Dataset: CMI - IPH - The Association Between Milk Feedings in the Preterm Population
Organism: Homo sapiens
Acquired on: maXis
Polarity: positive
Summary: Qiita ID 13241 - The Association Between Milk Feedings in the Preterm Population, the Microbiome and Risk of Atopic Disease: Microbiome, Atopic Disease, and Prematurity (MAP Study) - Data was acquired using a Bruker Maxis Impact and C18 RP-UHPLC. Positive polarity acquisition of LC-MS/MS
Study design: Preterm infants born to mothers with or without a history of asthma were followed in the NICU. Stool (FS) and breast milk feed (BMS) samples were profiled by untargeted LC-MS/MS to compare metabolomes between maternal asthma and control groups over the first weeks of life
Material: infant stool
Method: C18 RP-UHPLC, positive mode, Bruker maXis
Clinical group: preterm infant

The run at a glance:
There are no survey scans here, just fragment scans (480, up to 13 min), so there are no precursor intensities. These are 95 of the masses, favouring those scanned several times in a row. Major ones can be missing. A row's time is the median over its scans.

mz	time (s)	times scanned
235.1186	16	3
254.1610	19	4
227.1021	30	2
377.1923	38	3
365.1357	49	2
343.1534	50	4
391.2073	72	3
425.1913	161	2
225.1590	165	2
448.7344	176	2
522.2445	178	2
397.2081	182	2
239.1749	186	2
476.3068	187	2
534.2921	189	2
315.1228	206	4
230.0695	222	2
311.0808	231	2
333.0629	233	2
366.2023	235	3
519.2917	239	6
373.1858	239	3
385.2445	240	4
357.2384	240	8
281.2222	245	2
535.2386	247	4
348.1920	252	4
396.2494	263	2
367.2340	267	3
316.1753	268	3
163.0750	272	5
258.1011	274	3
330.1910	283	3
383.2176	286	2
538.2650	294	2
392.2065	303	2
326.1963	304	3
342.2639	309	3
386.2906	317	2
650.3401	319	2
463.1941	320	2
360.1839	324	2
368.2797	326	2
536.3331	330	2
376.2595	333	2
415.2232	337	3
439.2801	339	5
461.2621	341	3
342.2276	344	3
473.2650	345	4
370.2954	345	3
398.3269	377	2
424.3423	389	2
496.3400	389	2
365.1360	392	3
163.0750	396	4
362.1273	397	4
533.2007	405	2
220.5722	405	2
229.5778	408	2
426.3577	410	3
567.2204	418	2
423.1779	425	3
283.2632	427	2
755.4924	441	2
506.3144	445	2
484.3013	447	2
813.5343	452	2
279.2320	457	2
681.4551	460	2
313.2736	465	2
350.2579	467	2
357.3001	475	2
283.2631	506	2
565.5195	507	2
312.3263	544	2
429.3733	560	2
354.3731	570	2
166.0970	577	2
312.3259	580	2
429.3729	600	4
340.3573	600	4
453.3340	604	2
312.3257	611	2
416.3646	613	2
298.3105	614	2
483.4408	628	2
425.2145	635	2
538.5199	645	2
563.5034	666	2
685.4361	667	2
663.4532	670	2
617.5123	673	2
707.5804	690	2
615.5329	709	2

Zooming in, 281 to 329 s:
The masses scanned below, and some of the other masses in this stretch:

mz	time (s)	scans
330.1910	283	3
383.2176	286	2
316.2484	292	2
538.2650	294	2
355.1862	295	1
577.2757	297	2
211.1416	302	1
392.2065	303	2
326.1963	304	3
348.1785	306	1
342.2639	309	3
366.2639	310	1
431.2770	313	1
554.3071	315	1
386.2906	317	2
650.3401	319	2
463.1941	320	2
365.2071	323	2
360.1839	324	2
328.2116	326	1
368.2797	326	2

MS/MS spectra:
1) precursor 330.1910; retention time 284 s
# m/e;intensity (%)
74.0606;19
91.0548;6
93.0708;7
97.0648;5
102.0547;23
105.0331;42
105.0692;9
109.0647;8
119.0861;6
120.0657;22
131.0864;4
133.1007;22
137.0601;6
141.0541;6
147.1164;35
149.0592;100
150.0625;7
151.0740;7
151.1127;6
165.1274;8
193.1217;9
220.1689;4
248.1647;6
The ion is C16H28NO6+.
Peaks: 91.0548 C7H7+; 93.0708 C7H9+; 97.0648 C6H9O+; 105.0331 C7H5O+; 105.0692 C8H9+; 109.0647 C7H9O+; 119.0861 C9H11+; 131.0864 C10H11+; 133.1007 C10H13+ (C6H15NO6 lost); 137.0601 C8H9O2+ (C8H19NO4 lost); 141.0541 C7H9O3+ (C9H19NO3 lost); 147.1164 C11H15+ (C5H13NO6 lost); 149.0592 C9H9O2+; 165.1274 C11H17O+ (C5H11NO5 lost); 193.1217 C12H17O2+ (C4H11NO4 lost); 220.1689 C14H22NO+ (C2H6O5 lost); 248.1647 C15H22NO2+

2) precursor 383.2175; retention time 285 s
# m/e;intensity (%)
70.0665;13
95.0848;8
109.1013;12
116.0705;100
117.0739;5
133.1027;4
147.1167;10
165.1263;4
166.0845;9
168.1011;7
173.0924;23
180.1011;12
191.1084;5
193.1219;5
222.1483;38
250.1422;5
Ion C19H31N2O6+, likely [M+H]+ of C19H30N2O6; structure open. Likely class: Carboxylic acids and derivatives.
Peaks: 95.0848 C7H11+; 109.1013 C8H13+; 116.0705 C5H10NO2+; 147.1167 C11H15+; 165.1263 C11H17O+; 168.1011 C9H14NO2+; 173.0924 C7H13N2O3+; 180.1011 C10H14NO2+; 193.1219 C12H17O2+ (C7H14N2O4 lost); 222.1483 C13H20NO2+ (C6H11NO4 lost)

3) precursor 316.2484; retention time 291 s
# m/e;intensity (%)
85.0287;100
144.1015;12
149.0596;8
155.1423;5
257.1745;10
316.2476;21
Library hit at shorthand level: CAR 10:0 | C17H33NO4 | [M+H]+.
Peaks: 85.0287 C4H5O2+; 144.1015 C7H14NO2+ (C10H20O2 lost); 155.1423 C10H19O+ (C7H15NO3 lost); 257.1745 C14H25O4+ (C3H9N lost); 316.2476 precursor

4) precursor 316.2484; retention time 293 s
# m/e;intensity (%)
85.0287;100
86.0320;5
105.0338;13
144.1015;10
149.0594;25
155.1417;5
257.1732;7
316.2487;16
CAR 10:0, C17H33NO4, [M+H]+; acylcarnitine by its class-specific fragments.
Peaks: 85.0287 C4H5O2+; 105.0338 C7H5O+; 144.1015 C7H14NO2+ (C10H20O2 lost); 149.0594 C9H9O2+; 316.2487 precursor

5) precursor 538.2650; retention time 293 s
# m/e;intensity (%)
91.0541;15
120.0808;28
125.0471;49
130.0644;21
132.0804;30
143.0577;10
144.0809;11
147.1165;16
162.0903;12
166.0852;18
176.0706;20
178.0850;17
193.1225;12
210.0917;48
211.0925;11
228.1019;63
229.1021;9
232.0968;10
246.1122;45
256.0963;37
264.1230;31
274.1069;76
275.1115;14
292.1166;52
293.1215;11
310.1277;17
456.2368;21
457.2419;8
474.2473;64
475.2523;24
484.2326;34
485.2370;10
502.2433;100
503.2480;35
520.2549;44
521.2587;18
Ion C27H40NO10+, likely [M+H]+ of C27H39NO10; structure open.
Peaks: 91.0541 C7H7+; 120.0808 C8H10N+; 125.0471 C6H7NO2+•; 130.0644 C9H8N+; 132.0804 C9H10N+; 144.0809 C10H10N+; 147.1165 C11H15+; 162.0903 C10H12NO+; 166.0852 C9H12NO2+; 176.0706 C10H10NO2+; 193.1225 C12H17O2+; 210.0917 C14H12NO+; 228.1019 C14H14NO2+; 232.0968 C13H14NO3+; 246.1122 C14H16NO3+; 256.0963 C15H14NO3+; 264.1230 C14H18NO4+; 274.1069 C15H16NO4+; 310.1277 C15H20NO6+; 456.2368 C26H34NO6+; 474.2473 C26H36NO7+ (CH2O2 + H2O lost); 484.2326 C27H34NO7+ (3 H2O lost); 502.2433 C27H36NO8+ (2 H2O lost); 520.2549 C27H38NO9+ (H2O lost)

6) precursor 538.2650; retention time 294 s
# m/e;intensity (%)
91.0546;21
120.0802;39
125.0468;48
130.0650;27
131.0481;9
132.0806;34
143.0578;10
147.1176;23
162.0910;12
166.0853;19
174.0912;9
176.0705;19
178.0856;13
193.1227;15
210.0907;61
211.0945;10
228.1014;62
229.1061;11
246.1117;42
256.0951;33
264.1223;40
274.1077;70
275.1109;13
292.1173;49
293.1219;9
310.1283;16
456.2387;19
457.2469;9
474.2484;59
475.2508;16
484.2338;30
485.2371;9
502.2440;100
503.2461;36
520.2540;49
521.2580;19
Ion formula probably C27H40NO10+.
Peaks: 91.0546 C7H7+; 120.0802 C8H10N+; 125.0468 C6H7NO2+•; 130.0650 C9H8N+; 131.0481 C9H7O+; 132.0806 C9H10N+; 147.1176 C11H15+; 162.0910 C10H12NO+; 166.0853 C9H12NO2+; 174.0912 C11H12NO+; 176.0705 C10H10NO2+; 178.0856 C10H12NO2+; 193.1227 C12H17O2+; 210.0907 C14H12NO+; 228.1014 C14H14NO2+; 246.1117 C14H16NO3+; 264.1223 C14H18NO4+; 274.1077 C15H16NO4+; 292.1173 C15H18NO5+; 310.1283 C15H20NO6+; 456.2387 C26H34NO6+; 474.2484 C26H36NO7+ (CH2O2 + H2O lost); 484.2338 C27H34NO7+ (3 H2O lost); 502.2440 C27H36NO8+ (2 H2O lost); 520.2540 C27H38NO9+ (H2O lost)

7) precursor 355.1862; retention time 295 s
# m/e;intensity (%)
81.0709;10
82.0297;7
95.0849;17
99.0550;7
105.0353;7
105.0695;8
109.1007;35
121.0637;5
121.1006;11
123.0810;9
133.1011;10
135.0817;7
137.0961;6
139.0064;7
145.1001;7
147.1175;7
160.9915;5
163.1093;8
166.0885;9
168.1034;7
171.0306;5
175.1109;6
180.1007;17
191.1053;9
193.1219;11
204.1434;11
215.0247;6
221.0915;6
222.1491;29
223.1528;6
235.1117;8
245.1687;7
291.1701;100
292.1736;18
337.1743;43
Ion formula probably C17H27N2O6+. Likely class: Carboxylic acids and derivatives.
Peaks: 95.0849 C7H11+; 99.0550 C4H7N2O+; 105.0695 C8H9+; 109.1007 C8H13+; 121.0637 C8H9O+; 121.1006 C9H13+; 123.0810 C8H11O+; 133.1011 C10H13+; 137.0961 C9H13O+; 145.1001 C11H13+; 147.1175 C11H15+; 175.1109 C12H15O+ (C5H12N2O5 lost); 193.1219 C12H17O2+ (C5H10N2O4 lost); 221.0915 C11H13N2O3+ (C6H14O3 lost); 222.1491 C13H20NO2+ (C4H7NO4 lost); 291.1701 C16H23N2O3+ (CH2O2 + H2O lost)

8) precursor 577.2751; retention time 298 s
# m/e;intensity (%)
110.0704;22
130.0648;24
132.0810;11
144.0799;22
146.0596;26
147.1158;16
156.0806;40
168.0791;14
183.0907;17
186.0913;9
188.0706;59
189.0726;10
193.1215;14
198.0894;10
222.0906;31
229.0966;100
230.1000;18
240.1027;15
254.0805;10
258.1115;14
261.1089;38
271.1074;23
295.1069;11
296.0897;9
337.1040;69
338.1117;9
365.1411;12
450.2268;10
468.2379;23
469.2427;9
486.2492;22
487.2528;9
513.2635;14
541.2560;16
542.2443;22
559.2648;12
Mass differences fit H2O to 559.2648. Low-mass fragments fit 156.0806 C11H10N+, 146.0596 C9H8NO+, 132.0810 C9H10N+, 130.0648 C9H8N+. No confident formula. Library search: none.

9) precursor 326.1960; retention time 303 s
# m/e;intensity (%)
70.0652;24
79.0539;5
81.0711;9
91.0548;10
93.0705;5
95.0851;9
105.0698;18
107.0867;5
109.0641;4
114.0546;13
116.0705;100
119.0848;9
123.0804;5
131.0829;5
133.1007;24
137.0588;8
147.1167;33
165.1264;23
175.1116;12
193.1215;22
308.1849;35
The ion is C17H28NO5+. Likely class: Carboxylic acids and derivatives.
Peaks: 70.0652 C4H8N+; 79.0539 C6H7+; 91.0548 C7H7+; 93.0705 C7H9+; 95.0851 C7H11+; 105.0698 C8H9+; 109.0641 C7H9O+; 114.0546 C5H8NO2+; 116.0705 C5H10NO2+; 119.0848 C9H11+; 123.0804 C8H11O+; 133.1007 C10H13+ (C7H15NO5 lost); 137.0588 C8H9O2+ (C9H19NO3 lost); 147.1167 C11H15+ (C6H13NO5 lost); 165.1264 C11H17O+ (C6H11NO4 lost); 175.1116 C12H15O+ (C5H13NO4 lost); 193.1215 C12H17O2+ (C5H11NO3 lost); 308.1849 C17H26NO4+ (H2O lost)

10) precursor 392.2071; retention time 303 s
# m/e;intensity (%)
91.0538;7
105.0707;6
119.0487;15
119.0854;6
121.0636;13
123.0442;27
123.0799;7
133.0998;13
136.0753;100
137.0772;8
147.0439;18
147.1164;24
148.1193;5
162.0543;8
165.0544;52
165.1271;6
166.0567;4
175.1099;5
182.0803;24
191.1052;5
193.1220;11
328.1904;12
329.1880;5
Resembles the [M+H]+ spectrum of FA 11:1 amide of tyrosine (m/z 348.2169); the precursor differs by +CO2. 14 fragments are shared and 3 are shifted. That gives C21H29NO6 ([M+H]+). Treat the relationship as a lead only.
Peaks: 91.0538 C7H7+; 119.0487 C8H7O+; 123.0442 C7H7O2+; 136.0753 C8H10NO+; 147.0439 C9H7O2+; 162.0543 C9H8NO2+; 165.0544 C9H9O3+; 182.0803 C9H12NO3+; 193.1220 C12H17O2+ (C9H13NO4 lost)

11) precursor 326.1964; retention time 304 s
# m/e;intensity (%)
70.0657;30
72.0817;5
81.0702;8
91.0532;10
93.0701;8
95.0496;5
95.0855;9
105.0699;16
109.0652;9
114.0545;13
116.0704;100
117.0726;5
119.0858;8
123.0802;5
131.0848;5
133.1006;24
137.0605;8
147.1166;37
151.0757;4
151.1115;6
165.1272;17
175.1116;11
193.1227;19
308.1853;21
Ion C17H28NO5+, likely [M+H]+ of C17H27NO5; structure open. Likely class: Carboxylic acids and derivatives.
Peaks: 70.0657 C4H8N+; 72.0817 C4H10N+; 81.0702 C6H9+; 91.0532 C7H7+; 93.0701 C7H9+; 95.0496 C6H7O+; 95.0855 C7H11+; 105.0699 C8H9+; 109.0652 C7H9O+; 114.0545 C5H8NO2+; 116.0704 C5H10NO2+; 119.0858 C9H11+; 123.0802 C8H11O+; 131.0848 C10H11+ (C7H17NO5 lost); 133.1006 C10H13+ (C7H15NO5 lost); 137.0605 C8H9O2+ (C9H19NO3 lost); 147.1166 C11H15+ (C6H13NO5 lost); 151.0757 C9H11O2+ (C8H17NO3 lost); 151.1115 C10H15O+ (C7H13NO4 lost); 165.1272 C11H17O+ (C6H11NO4 lost); 175.1116 C12H15O+ (C5H13NO4 lost); 193.1227 C12H17O2+ (C5H11NO3 lost); 308.1853 C17H26NO4+ (H2O lost)

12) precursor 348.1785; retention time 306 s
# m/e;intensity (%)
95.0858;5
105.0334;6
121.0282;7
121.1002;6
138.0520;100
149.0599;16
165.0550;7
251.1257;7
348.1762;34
Elutes with scan 11, and together they fit one molecule, C17H27NO5, as [M+H]+ there and [M+Na]+ here. That would make the ion C17H27NNaO5+.
Peaks: 95.0858 C7H11+; 105.0334 C7H5O+; 121.0282 C7H5O2+; 121.1002 C9H13+; 138.0520 C5H9NNaO2+; 149.0599 C9H9O2+ (C8H18NNaO3 lost); 165.0550 C9H9O3+ (C8H18NNaO2 lost); 251.1257 C12H20NaO4+ (C5H7NO lost); 348.1762 precursor

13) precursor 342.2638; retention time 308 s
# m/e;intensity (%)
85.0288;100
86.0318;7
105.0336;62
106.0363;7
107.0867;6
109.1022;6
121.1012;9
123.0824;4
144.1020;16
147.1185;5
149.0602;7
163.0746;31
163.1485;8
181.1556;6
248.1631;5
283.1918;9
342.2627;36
Level 3: CAR 12:1 | C19H35NO4 | [M+H]+. Double-bond position and branching are not determined.
Peaks: 85.0288 C4H5O2+; 105.0336 C7H5O+; 121.1012 C9H13+; 144.1020 C7H14NO2+ (C12H22O2 lost); 149.0602 C9H9O2+; 163.0746 C10H11O2+; 163.1485 C12H19+ (C7H17NO4 lost); 342.2627 precursor

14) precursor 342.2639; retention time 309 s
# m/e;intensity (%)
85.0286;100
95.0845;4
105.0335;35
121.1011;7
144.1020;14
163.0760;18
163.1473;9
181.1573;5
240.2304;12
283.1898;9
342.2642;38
Lipid: CAR 12:1 (C19H35NO4, [M+H]+).
Peaks: 85.0286 C4H5O2+; 95.0845 C7H11+; 105.0335 C7H5O+; 121.1011 C9H13+; 144.1020 C7H14NO2+ (C12H22O2 lost); 163.0760 C10H11O2+; 163.1473 C12H19+ (C7H17NO4 lost); 283.1898 C16H27O4+ (C3H9N lost); 342.2642 precursor

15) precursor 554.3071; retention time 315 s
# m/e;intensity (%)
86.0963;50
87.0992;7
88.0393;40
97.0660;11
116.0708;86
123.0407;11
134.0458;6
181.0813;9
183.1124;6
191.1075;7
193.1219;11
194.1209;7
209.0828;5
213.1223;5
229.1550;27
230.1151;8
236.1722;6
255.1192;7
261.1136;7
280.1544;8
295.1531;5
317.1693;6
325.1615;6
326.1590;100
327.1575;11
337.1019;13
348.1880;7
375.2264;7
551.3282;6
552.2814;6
Low-mass fragments fit 134.0458 C5H4N5+, 116.0708 C5H10NO2+, 88.0393 C3H6NO2+, 86.0963 C5H12N+. No confident formula. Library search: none.

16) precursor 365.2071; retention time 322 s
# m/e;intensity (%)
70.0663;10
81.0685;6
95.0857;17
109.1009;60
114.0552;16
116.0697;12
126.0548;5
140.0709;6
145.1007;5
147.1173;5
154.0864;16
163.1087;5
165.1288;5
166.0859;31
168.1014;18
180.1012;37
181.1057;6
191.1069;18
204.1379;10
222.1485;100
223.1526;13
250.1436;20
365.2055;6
Ion C19H29N2O5+, likely [M+H]+ of C19H28N2O5; structure open.
Peaks: 95.0857 C7H11+; 109.1009 C8H13+; 114.0552 C5H8NO2+; 116.0697 C5H10NO2+; 126.0548 C6H8NO2+; 140.0709 C7H10NO2+; 145.1007 C11H13+; 147.1173 C11H15+; 154.0864 C8H12NO2+; 166.0859 C9H12NO2+ (C10H17NO3 lost); 168.1014 C9H14NO2+ (C10H15NO3 lost); 180.1012 C10H14NO2+ (C9H15NO3 lost); 191.1069 C12H15O2+ (C7H14N2O3 lost); 204.1379 C13H18NO+ (C6H11NO4 lost); 222.1485 C13H20NO2+ (C6H9NO3 lost); 250.1436 C14H20NO3+ (C5H9NO2 lost); 365.2055 precursor

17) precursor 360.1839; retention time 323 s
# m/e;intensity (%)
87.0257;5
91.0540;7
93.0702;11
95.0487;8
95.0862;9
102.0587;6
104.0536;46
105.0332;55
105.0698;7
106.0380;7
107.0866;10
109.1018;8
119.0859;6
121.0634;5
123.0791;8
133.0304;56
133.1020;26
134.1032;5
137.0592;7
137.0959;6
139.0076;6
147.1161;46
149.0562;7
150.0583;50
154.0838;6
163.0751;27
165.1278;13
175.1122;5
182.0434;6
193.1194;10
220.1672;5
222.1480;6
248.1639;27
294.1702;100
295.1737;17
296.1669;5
Ion C17H30NO5S+, likely [M+H]+ of C17H29NO5S; structure open. Likely class: Carboxylic acids and derivatives.
Peaks: 87.0257 C4H7S+; 91.0540 C7H7+; 93.0702 C7H9+; 95.0487 C6H7O+; 95.0862 C7H11+; 104.0536 C4H10NS+; 105.0332 C7H5O+; 105.0698 C8H9+; 109.1018 C8H13+; 119.0859 C9H11+; 133.1020 C10H13+; 137.0592 C8H9O2+; 137.0959 C9H13O+; 147.1161 C11H15+; 150.0583 C5H12NO2S+; 163.0751 C10H11O2+; 165.1278 C11H17O+ (C6H13NO4S lost); 175.1122 C12H15O+; 222.1480 C13H20NO2+ (C4H10O3S lost); 248.1639 C15H22NO2+; 294.1702 C16H24NO4+; 296.1669 C16H26NO2S+ (CH2O2 + H2O lost)

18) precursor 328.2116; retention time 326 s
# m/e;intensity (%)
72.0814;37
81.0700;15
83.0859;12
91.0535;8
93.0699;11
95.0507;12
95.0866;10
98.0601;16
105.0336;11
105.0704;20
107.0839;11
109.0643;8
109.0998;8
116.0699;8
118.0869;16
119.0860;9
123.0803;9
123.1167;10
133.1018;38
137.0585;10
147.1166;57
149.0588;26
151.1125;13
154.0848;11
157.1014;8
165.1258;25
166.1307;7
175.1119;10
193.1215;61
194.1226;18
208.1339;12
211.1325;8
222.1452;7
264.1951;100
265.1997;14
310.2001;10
The ion is C17H30NO5+. Likely class: Carboxylic acids and derivatives.
Peaks: 72.0814 C4H10N+; 81.0700 C6H9+; 83.0859 C6H11+; 91.0535 C7H7+; 93.0699 C7H9+; 98.0601 C5H8NO+; 105.0336 C7H5O+; 105.0704 C8H9+; 109.0643 C7H9O+; 116.0699 C5H10NO2+; 118.0869 C5H12NO2+; 119.0860 C9H11+; 123.0803 C8H11O+; 123.1167 C9H15+; 133.1018 C10H13+ (C7H17NO5 lost); 147.1166 C11H15+ (C6H15NO5 lost); 149.0588 C9H9O2+; 151.1125 C10H15O+ (C7H15NO4 lost); 157.1014 C12H13+; 175.1119 C12H15O+; 193.1215 C12H17O2+ (C5H13NO3 lost); 208.1339 C12H18NO2+ (C5H12O3 lost); 211.1325 C12H19O3+ (C5H11NO2 lost); 264.1951 C16H26NO2+ (CH2O2 + H2O lost); 310.2001 C17H28NO4+ (H2O lost)

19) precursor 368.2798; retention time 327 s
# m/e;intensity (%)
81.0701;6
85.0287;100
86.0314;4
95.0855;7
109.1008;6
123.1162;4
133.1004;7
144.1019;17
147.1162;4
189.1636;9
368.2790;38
The ion is C21H38NO4+.
Peaks: 81.0701 C6H9+; 85.0287 C4H5O2+; 95.0855 C7H11+; 109.1008 C8H13+; 123.1162 C9H15+; 133.1004 C10H13+; 144.1019 C7H14NO2+; 147.1162 C11H15+; 189.1636 C14H21+ (C7H17NO4 lost); 368.2790 precursor

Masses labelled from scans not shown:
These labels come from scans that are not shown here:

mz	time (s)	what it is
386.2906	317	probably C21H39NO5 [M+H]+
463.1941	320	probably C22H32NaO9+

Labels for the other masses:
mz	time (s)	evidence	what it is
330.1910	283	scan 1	C16H28NO6+
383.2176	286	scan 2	probably C19H30N2O6 [M+H]+
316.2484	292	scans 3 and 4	putatively CAR 10:0, C17H33NO4 [M+H]+
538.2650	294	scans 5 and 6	probably C27H39NO10 [M+H]+
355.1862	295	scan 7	tentatively C17H27N2O6+
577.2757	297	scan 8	unlabelled
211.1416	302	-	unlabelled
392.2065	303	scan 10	probably C21H29NO6 [M+H]+
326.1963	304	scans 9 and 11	probably C17H27NO5 [M+H]+
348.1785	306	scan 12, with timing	probably [M+Na]+ of the molecule that gives 326.1963 (C17H27NO5)
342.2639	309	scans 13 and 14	CAR 12:1, C19H35NO4 [M+H]+
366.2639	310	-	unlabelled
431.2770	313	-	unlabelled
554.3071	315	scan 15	unlabelled
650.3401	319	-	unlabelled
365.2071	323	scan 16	probably C19H28N2O5 [M+H]+
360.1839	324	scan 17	probably C17H29NO5S [M+H]+
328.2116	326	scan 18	C17H30NO5+
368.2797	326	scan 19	C21H38NO4+

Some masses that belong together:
- At 304 s, 2 masses probably come from one molecule, C17H27NO5: 326.1963 [M+H]+ and 348.1785 [M+Na]+.